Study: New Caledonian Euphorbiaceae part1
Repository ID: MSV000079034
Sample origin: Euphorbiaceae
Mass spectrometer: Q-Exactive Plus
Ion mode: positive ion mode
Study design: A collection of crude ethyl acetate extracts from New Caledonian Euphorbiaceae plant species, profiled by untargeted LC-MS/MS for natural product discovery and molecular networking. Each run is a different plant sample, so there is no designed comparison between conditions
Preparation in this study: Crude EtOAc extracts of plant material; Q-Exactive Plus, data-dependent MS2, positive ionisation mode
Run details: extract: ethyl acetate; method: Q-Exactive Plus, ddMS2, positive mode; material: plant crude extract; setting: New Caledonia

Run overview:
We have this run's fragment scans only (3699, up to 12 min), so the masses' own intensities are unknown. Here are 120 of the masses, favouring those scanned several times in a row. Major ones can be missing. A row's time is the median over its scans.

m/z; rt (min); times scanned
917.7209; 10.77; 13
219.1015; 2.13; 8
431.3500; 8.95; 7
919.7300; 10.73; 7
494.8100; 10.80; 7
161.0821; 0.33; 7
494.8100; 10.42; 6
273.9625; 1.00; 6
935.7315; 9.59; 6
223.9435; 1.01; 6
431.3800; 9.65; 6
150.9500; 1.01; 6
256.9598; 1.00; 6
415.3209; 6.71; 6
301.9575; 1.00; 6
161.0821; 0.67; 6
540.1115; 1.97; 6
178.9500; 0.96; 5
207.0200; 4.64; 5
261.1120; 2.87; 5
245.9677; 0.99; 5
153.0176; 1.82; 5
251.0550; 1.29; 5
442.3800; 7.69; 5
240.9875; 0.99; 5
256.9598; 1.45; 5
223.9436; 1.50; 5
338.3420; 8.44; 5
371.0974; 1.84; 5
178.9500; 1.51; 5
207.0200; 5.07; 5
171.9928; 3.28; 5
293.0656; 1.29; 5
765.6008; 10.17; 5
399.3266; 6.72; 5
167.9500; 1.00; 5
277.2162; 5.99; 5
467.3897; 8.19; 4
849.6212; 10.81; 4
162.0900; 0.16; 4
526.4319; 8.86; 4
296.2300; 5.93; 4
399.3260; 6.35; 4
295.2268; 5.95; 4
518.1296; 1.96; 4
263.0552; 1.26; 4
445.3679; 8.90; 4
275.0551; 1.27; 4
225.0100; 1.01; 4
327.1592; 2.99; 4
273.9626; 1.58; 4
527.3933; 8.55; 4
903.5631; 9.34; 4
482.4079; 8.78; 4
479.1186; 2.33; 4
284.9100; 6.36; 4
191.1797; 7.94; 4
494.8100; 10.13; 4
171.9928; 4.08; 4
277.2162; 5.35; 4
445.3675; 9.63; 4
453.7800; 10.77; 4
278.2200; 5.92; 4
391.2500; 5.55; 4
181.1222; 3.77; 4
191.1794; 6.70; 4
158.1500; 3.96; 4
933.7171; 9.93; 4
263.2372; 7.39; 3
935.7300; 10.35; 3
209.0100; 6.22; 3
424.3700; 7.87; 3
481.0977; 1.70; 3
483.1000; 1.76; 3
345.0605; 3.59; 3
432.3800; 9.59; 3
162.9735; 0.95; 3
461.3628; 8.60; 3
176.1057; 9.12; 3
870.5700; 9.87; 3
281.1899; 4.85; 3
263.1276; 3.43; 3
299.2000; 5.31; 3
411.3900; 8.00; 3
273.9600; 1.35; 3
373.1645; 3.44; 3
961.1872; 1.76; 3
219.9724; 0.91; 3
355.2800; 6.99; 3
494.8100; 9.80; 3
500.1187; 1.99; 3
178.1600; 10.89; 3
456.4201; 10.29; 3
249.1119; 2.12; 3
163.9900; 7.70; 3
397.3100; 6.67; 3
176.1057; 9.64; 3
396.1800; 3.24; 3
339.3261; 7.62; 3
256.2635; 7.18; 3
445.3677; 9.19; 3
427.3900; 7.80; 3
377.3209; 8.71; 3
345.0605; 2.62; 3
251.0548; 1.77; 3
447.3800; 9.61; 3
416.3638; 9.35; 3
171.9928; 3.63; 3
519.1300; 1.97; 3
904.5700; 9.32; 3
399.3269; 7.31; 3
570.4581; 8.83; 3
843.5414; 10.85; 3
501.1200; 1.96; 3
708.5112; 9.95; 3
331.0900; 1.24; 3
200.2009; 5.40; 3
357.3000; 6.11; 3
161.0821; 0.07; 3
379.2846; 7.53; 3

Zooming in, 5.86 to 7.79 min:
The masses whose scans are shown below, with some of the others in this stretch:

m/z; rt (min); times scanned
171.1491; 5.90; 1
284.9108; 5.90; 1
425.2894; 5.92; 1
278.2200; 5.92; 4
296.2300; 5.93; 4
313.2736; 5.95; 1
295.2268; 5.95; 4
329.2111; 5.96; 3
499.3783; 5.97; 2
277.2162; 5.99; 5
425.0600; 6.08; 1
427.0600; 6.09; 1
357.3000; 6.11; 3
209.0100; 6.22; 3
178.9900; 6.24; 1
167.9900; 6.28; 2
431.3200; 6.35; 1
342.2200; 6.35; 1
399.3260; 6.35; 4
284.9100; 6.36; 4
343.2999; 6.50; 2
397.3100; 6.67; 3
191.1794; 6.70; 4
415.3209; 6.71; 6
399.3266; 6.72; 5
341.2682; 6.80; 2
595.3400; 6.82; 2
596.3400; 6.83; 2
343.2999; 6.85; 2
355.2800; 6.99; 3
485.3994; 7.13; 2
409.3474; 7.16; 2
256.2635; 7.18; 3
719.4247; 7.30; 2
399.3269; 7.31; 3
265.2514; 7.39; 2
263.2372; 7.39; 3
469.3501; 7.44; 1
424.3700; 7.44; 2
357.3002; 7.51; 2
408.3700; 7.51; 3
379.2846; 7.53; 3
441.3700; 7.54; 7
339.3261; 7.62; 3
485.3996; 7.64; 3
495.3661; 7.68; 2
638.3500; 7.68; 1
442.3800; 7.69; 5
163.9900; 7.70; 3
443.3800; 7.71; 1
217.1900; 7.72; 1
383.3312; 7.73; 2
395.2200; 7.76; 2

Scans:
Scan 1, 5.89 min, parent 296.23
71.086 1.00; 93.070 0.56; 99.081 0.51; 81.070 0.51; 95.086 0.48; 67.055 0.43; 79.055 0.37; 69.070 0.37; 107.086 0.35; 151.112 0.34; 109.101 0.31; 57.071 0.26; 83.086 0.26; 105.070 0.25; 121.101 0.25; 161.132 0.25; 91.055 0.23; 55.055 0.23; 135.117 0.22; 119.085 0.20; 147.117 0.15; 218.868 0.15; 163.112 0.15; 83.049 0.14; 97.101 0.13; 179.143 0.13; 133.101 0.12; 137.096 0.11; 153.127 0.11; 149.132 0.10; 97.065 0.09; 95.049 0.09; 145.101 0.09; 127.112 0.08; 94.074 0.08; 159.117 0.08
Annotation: Composition C18H31O3+; not identified further. The selected precursor is its M+1 isotope peak. Estimated probability 0.97.

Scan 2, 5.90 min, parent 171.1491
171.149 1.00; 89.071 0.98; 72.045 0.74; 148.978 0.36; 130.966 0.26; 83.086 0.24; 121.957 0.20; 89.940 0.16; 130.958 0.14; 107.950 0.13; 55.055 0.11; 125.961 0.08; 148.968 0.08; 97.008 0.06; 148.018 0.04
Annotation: By mass alone: 89.071 C3H9N2O+, 83.086 C6H11+, 72.045 C3H6NO+, 55.055 C4H7+. No formula scored well. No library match.

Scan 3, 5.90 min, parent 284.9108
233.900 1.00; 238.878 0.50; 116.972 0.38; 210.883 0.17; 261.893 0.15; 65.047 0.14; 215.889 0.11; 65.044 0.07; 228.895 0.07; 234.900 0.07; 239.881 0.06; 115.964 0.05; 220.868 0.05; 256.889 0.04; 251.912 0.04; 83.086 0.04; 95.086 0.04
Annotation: Likely inorganic or metal-containing ion. Estimated probability 0.80.

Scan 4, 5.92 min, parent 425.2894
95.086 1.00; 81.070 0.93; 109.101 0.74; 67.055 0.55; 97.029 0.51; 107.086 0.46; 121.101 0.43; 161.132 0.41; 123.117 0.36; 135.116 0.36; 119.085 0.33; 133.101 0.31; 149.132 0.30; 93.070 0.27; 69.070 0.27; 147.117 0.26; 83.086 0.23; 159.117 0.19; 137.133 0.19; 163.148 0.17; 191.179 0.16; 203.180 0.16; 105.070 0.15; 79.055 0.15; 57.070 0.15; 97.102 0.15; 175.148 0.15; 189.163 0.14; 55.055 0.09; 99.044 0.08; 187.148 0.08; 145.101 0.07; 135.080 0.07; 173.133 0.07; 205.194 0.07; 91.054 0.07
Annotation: By mass alone: 173.133 C13H17+, 161.132 C12H17+, 159.117 C12H15+, 149.132 C11H17+, 147.117 C11H15+, 145.101 C11H13+, 137.133 C10H17+, 135.116 C10H15+, 133.101 C10H13+, 123.117 C9H15+, 121.101 C9H13+, 119.085 C9H11+, 109.101 C8H13+, 107.086 C8H11+, 105.070 C8H9+, 99.044 C5H7O2+, 97.102 C7H13+, 97.029 C5H5O2+, 95.086 C7H11+, 93.070 C7H9+, 91.054 C7H7+, 83.086 C6H11+, 81.070 C6H9+, 79.055 C6H7+, 69.070 C5H9+, 67.055 C5H7+, 57.070 C4H9+, 55.055 C4H7+. No formula scored well. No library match.

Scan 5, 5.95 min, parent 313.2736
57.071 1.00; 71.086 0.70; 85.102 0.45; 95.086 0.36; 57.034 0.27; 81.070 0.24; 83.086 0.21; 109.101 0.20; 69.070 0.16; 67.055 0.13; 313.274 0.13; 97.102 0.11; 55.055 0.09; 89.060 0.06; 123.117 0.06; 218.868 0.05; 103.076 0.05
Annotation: By mass alone: 123.117 C9H15+, 109.101 C8H13+, 97.102 C7H13+, 95.086 C7H11+, 89.060 C4H9O2+, 85.102 C6H13+, 83.086 C6H11+, 81.070 C6H9+, 71.086 C5H11+, 69.070 C5H9+, 67.055 C5H7+. No formula scored well. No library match.

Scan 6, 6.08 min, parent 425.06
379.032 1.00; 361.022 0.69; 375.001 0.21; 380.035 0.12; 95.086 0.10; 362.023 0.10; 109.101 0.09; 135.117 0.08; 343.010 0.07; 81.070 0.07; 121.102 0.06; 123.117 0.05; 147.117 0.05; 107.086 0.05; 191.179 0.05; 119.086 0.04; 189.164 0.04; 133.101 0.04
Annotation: By mass alone: 147.117 C11H15+, 135.117 C10H15+, 123.117 C9H15+, 121.102 C9H13+, 109.101 C8H13+, 95.086 C7H11+, 81.070 C6H9+. No formula scored well. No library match.

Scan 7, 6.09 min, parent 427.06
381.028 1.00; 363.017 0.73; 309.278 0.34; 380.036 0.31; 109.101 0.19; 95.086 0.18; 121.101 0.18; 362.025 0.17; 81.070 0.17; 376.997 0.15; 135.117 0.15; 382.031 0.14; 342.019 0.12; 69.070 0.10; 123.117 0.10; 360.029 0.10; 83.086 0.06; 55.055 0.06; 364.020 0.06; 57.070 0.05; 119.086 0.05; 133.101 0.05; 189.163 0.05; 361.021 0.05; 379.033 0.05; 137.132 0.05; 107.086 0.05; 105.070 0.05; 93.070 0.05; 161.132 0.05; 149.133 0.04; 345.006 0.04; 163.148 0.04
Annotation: By mass alone: 135.117 C10H15+, 133.101 C10H13+, 123.117 C9H15+, 121.101 C9H13+, 119.086 C9H11+, 109.101 C8H13+, 95.086 C7H11+, 83.086 C6H11+, 81.070 C6H9+, 69.070 C5H9+, 57.070 C4H9+. No formula scored well. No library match.

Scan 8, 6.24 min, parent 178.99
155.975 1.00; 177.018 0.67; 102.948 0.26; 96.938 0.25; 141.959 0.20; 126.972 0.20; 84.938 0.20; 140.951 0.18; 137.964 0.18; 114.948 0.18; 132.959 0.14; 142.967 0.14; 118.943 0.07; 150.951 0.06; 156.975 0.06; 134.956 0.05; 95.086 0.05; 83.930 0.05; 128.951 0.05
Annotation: Likely inorganic or metal-containing ion. Estimated probability 0.80.

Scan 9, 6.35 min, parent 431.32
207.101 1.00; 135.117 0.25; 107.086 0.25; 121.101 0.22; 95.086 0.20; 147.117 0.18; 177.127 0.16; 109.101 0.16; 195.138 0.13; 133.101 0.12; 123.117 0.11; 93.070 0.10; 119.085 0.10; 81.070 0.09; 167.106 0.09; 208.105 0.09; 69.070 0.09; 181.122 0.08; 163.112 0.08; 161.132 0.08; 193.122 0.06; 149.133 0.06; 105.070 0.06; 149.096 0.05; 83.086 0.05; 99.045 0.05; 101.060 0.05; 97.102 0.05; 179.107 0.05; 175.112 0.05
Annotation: By mass alone: 163.112 C11H15O+, 161.132 C12H17+, 149.133 C11H17+, 149.096 C10H13O+, 147.117 C11H15+, 135.117 C10H15+, 133.101 C10H13+, 123.117 C9H15+, 121.101 C9H13+, 119.085 C9H11+, 109.101 C8H13+, 107.086 C8H11+, 105.070 C8H9+, 101.060 C5H9O2+, 99.045 C5H7O2+, 95.086 C7H11+, 93.070 C7H9+, 83.086 C6H11+, 81.070 C6H9+, 69.070 C5H9+. No formula scored well. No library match.

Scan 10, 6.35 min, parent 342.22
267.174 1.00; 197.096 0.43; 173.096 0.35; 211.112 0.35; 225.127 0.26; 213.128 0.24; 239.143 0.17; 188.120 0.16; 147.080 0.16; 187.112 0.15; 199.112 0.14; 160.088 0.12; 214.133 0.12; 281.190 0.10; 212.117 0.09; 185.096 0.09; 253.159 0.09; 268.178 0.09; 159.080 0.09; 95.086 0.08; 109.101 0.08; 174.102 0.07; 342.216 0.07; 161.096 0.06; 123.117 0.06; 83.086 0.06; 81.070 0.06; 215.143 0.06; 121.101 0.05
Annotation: Probably not a sample metabolite as such: calcium adduct ion, CaC16H34N2O3+. Estimated probability 0.53.

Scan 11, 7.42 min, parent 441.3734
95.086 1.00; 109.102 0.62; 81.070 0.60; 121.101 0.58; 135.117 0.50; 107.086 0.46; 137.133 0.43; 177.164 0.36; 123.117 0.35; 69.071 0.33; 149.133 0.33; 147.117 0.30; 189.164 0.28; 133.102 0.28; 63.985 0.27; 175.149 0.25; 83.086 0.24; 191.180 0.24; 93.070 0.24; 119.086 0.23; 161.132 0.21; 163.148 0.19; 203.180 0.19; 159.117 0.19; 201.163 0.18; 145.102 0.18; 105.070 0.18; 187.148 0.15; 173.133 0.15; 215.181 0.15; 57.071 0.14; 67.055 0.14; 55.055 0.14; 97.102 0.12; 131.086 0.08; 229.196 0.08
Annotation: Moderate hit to 22-Hydoxy-2-hopen-1-one, CC(C)(O)C1CCC2(C)C1CCC1(C)C2CCC2C3(C)C(=O)C=CC(C)(C)C3CCC21C; C30H48O2 as [M+H]+. The formula is firmer than the structure.
Peak formulas, by exact mass:
  m/z 67.055 C5H7+
  m/z 69.071 C5H9+
  m/z 81.070 C6H9+
  m/z 83.086 C6H11+
  m/z 93.070 C7H9+
  m/z 95.086 C7H11+
  m/z 105.070 C8H9+
  m/z 107.086 C8H11+
  m/z 109.102 C8H13+
  m/z 119.086 C9H11+
  m/z 121.101 C9H13+
  m/z 123.117 C9H15+
  m/z 133.102 C10H13+
  m/z 135.117 C10H15+
  m/z 137.133 C10H17+
  m/z 145.102 C11H13+
  m/z 147.117 C11H15+
  m/z 149.133 C11H17+
  m/z 159.117 C12H15+
  m/z 161.132 C12H17+
  m/z 163.148 C12H19+
  m/z 173.133 C13H17+
  m/z 175.149 C13H19+
  m/z 177.164 C13H21+
  m/z 187.148 C14H19+
  m/z 189.164 C14H21+
  m/z 191.180 C14H23+
  m/z 201.163 C15H21+
  m/z 203.180 C15H23+

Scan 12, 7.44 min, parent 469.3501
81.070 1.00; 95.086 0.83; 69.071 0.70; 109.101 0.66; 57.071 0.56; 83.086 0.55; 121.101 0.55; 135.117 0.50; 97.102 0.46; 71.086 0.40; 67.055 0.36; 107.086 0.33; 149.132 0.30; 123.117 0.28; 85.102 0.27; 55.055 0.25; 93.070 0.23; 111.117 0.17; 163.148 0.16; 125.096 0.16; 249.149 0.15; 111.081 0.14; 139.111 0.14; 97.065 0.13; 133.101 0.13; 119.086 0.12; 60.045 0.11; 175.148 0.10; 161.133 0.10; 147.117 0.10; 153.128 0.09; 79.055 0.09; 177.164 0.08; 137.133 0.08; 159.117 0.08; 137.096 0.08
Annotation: By mass alone: 163.148 C12H19+, 161.133 C12H17+, 159.117 C12H15+, 153.128 C10H17O+, 149.132 C11H17+, 147.117 C11H15+, 139.111 C9H15O+, 137.133 C10H17+, 137.096 C9H13O+, 135.117 C10H15+, 133.101 C10H13+, 125.096 C8H13O+, 123.117 C9H15+, 121.101 C9H13+, 119.086 C9H11+, 111.117 C8H15+, 111.081 C7H11O+, 109.101 C8H13+, 107.086 C8H11+, 97.102 C7H13+, 97.065 C6H9O+, 95.086 C7H11+, 93.070 C7H9+, 85.102 C6H13+, 83.086 C6H11+, 81.070 C6H9+, 79.055 C6H7+, 71.086 C5H11+, 69.071 C5H9+, 67.055 C5H7+, 60.045 C2H6NO+. No formula scored well. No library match.

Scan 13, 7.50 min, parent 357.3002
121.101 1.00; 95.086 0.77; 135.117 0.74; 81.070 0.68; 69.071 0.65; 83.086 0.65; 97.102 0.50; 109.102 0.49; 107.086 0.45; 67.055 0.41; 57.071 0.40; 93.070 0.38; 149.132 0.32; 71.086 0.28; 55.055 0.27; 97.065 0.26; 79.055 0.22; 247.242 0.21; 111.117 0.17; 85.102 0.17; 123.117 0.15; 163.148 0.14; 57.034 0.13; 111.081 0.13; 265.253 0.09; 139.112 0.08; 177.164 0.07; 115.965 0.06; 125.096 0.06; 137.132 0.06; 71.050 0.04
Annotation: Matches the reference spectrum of MG 18:1: C21H40O4, ion [M+H]+.
Peak formulas, by exact mass:
  m/z 55.055 C4H7+
  m/z 57.034 C3H5O+
  m/z 57.071 C4H9+
  m/z 67.055 C5H7+
  m/z 69.071 C5H9+
  m/z 71.050 C4H7O+
  m/z 71.086 C5H11+
  m/z 79.055 C6H7+
  m/z 81.070 C6H9+
  m/z 83.086 C6H11+
  m/z 85.102 C6H13+
  m/z 93.070 C7H9+
  m/z 95.086 C7H11+
  m/z 97.065 C6H9O+
  m/z 97.102 C7H13+
  m/z 107.086 C8H11+
  m/z 109.102 C8H13+
  m/z 111.081 C7H11O+
  m/z 111.117 C8H15+
  m/z 121.101 C9H13+
  m/z 123.117 C9H15+
  m/z 125.096 C8H13O+
  m/z 135.117 C10H15+
  m/z 137.132 C10H17+
  m/z 139.112 C9H15O+
  m/z 149.132 C11H17+
  m/z 163.148 C12H19+
  m/z 177.164 C13H21+
  m/z 247.242 C18H31+
  m/z 265.253 C18H33O+

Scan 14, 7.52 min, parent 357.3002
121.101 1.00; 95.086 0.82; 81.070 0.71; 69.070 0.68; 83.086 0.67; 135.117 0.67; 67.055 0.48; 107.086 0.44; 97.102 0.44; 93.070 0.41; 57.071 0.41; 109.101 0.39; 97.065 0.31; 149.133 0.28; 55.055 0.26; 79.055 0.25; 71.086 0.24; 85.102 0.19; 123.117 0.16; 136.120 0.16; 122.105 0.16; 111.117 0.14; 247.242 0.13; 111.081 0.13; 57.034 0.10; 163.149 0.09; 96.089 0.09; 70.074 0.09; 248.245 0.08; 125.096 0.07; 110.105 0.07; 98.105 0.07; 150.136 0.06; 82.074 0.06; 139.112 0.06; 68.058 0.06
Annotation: [M+H]+ of MG 18:1, C21H40O4; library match, given at the level the spectrum supports.
Peak formulas, by exact mass:
  m/z 55.055 C4H7+
  m/z 57.034 C3H5O+
  m/z 57.071 C4H9+
  m/z 67.055 C5H7+
  m/z 69.070 C5H9+
  m/z 71.086 C5H11+
  m/z 79.055 C6H7+
  m/z 81.070 C6H9+
  m/z 83.086 C6H11+
  m/z 85.102 C6H13+
  m/z 93.070 C7H9+
  m/z 95.086 C7H11+
  m/z 97.065 C6H9O+
  m/z 97.102 C7H13+
  m/z 107.086 C8H11+
  m/z 109.101 C8H13+
  m/z 111.081 C7H11O+
  m/z 111.117 C8H15+
  m/z 121.101 C9H13+
  m/z 123.117 C9H15+
  m/z 125.096 C8H13O+
  m/z 135.117 C10H15+
  m/z 139.112 C9H15O+
  m/z 149.133 C11H17+
  m/z 163.149 C12H19+
  m/z 247.242 C18H31+

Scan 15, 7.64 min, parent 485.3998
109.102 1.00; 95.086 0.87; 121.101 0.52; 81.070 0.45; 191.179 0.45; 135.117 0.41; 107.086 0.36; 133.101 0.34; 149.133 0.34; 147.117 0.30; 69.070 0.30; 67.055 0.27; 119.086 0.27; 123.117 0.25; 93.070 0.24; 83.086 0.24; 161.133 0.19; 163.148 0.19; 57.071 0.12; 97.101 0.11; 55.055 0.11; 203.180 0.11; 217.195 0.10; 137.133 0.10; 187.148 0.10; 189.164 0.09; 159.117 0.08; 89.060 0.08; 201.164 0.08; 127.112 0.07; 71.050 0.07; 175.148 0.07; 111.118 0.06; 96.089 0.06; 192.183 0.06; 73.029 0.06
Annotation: C32H52O3, [M+H]+: 4,5,9,9,13,20,20-heptamethyl-24-oxahexacyclo[17.3.2.0<1,18>.0<4,17>.0<5,14>.0< 8,13>]tetracos-10-yl acetate or an isomer (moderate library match). CC(=O)OC1CCC2(C)C(CCC3(C)C2CCC2C4C5OCC4(CCC5(C)C)CCC23C)C1(C)C.
Peak formulas, by exact mass:
  m/z 55.055 C4H7+
  m/z 67.055 C5H7+
  m/z 69.070 C5H9+
  m/z 81.070 C6H9+
  m/z 83.086 C6H11+
  m/z 93.070 C7H9+
  m/z 95.086 C7H11+
  m/z 97.101 C7H13+
  m/z 107.086 C8H11+
  m/z 109.102 C8H13+
  m/z 119.086 C9H11+
  m/z 121.101 C9H13+
  m/z 123.117 C9H15+
  m/z 133.101 C10H13+
  m/z 135.117 C10H15+
  m/z 137.133 C10H17+
  m/z 147.117 C11H15+
  m/z 149.133 C11H17+
  m/z 159.117 C12H15+
  m/z 161.133 C12H17+
  m/z 163.148 C12H19+
  m/z 175.148 C13H19+
  m/z 187.148 C14H19+
  m/z 189.164 C14H21+
  m/z 191.179 C14H23+
  m/z 201.164 C15H21+
  m/z 203.180 C15H23+
  m/z 217.195 C16H25+

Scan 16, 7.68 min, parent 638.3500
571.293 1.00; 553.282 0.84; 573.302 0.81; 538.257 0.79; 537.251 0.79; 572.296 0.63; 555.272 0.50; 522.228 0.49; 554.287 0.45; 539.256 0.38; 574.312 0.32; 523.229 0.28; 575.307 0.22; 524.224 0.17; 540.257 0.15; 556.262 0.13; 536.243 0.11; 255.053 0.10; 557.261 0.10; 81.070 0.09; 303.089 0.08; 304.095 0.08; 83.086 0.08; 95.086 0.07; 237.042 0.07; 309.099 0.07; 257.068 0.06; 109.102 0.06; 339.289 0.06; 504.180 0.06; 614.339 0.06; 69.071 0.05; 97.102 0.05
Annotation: By mass alone: 109.102 C8H13+, 95.086 C7H11+, 83.086 C6H11+, 81.070 C6H9+, 69.071 C5H9+. No formula scored well. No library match.

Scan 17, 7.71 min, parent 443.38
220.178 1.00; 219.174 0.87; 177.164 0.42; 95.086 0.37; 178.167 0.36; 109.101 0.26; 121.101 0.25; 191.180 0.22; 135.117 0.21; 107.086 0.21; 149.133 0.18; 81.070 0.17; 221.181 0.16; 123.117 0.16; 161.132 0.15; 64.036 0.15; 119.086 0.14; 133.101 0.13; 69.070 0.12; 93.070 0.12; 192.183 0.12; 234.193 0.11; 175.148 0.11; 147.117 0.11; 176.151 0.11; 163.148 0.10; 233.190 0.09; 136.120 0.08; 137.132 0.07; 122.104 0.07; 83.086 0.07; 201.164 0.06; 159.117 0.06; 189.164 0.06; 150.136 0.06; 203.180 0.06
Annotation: By mass alone: 163.148 C12H19+, 161.132 C12H17+, 159.117 C12H15+, 149.133 C11H17+, 147.117 C11H15+, 137.132 C10H17+, 135.117 C10H15+, 133.101 C10H13+, 123.117 C9H15+, 121.101 C9H13+, 119.086 C9H11+, 109.101 C8H13+, 107.086 C8H11+, 95.086 C7H11+, 93.070 C7H9+, 83.086 C6H11+, 81.070 C6H9+, 69.070 C5H9+. No formula scored well. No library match.

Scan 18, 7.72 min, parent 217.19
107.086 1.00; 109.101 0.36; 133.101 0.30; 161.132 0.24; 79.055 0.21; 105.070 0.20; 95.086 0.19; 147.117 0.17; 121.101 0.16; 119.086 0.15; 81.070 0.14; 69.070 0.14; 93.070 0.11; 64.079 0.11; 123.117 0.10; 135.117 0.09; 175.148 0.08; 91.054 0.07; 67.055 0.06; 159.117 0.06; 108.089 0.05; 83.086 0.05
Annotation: By mass alone: 69.070 C5H9+. No formula scored well. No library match.

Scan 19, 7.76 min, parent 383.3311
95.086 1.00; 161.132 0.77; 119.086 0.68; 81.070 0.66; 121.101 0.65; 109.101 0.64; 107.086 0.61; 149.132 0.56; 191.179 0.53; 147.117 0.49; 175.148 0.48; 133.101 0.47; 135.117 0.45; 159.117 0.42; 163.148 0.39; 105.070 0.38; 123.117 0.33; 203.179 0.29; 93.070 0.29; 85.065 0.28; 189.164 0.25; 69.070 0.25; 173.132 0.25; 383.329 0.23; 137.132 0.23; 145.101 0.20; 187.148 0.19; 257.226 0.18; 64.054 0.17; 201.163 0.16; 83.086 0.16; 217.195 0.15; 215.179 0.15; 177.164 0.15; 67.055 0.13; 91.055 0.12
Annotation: [M+H-H2O]+, C27H44O2, C12CC=C3CC(O)CCC3(C)C1CCC1(C)C(C(C)CCC(=O)C(C)C)CCC21, 24-oxocholesterol (LMST01010133) [level 2].
Peak formulas, by exact mass:
  m/z 67.055 C5H7+
  m/z 69.070 C5H9+
  m/z 81.070 C6H9+
  m/z 83.086 C6H11+
  m/z 93.070 C7H9+
  m/z 95.086 C7H11+
  m/z 105.070 C8H9+
  m/z 107.086 C8H11+
  m/z 109.101 C8H13+
  m/z 119.086 C9H11+
  m/z 121.101 C9H13+
  m/z 123.117 C9H15+
  m/z 133.101 C10H13+
  m/z 135.117 C10H15+
  m/z 137.132 C10H17+
  m/z 145.101 C11H13+
  m/z 147.117 C11H15+
  m/z 149.132 C11H17+
  m/z 159.117 C12H15+
  m/z 161.132 C12H17+
  m/z 163.148 C12H19+
  m/z 173.132 C13H17+
  m/z 175.148 C13H19+
  m/z 177.164 C13H21+
  m/z 187.148 C14H19+
  m/z 189.164 C14H21+
  m/z 201.163 C15H21+
  m/z 203.179 C15H23+
  m/z 215.179 C16H23+
  m/z 383.329 C27H43O+ precursor

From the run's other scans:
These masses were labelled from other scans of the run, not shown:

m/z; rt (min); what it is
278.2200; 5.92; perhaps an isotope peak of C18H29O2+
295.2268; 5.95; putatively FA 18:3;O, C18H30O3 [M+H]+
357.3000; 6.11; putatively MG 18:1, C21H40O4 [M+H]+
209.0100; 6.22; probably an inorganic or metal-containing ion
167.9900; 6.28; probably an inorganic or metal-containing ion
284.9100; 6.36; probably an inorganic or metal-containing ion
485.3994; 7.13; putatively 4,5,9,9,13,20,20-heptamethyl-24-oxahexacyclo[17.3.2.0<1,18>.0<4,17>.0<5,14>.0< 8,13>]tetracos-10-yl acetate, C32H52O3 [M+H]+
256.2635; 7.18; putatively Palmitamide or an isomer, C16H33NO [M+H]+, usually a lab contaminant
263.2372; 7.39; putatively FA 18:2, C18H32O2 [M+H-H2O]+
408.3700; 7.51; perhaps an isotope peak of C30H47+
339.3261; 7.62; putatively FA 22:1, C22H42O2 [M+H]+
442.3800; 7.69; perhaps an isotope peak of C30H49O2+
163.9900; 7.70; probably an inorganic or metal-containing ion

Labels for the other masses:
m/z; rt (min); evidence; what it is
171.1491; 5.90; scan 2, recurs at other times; unknown (perhaps background, or a peak's tail)
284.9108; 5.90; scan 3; probably an inorganic or metal-containing ion
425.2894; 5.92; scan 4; unknown
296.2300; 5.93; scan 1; perhaps an isotope peak of C18H31O3+
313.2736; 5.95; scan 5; unknown
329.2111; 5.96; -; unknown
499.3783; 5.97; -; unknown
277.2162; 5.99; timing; probably [M+H-H2O]+ of the molecule that gives 295.2268 (putatively FA 18:3;O)
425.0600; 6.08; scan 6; unknown
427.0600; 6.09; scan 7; unknown
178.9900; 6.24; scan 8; probably an inorganic or metal-containing ion
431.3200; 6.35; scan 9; unknown
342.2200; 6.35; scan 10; probably a calcium adduct ion
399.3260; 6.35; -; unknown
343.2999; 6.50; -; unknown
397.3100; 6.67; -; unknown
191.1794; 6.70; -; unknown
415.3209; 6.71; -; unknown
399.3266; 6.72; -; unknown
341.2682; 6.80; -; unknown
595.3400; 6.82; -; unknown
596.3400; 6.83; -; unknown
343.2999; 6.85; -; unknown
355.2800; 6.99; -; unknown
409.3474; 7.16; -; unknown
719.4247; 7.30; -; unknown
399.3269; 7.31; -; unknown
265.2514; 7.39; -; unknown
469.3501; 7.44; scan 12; unknown
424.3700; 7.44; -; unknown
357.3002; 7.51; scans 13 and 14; putatively MG 18:1, C21H40O4 [M+H]+
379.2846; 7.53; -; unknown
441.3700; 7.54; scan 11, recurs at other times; tentatively 22-Hydoxy-2-hopen-1-one or an isomer, C30H48O2 [M+H]+ (perhaps background, or a peak's tail)
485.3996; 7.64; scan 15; tentatively 4,5,9,9,13,20,20-heptamethyl-24-oxahexacyclo[17.3.2.0<1,18>.0<4,17>.0<5,14>.0< 8,13>]tetracos-10-yl acetate or an isomer, C32H52O3 [M+H]+
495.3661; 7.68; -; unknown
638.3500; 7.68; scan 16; unknown
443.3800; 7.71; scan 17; unknown
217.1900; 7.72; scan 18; unknown
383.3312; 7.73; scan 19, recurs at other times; putatively 24-oxocholesterol (LMST01010133), C27H44O2 [M+H-H2O]+ (perhaps background, or a peak's tail)
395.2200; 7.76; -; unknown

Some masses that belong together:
- At 5.95 min, 2 masses probably come from one molecule, putatively FA 18:3;O (C18H30O3): 295.2268 [M+H]+ and 277.2162 [M+H-H2O]+.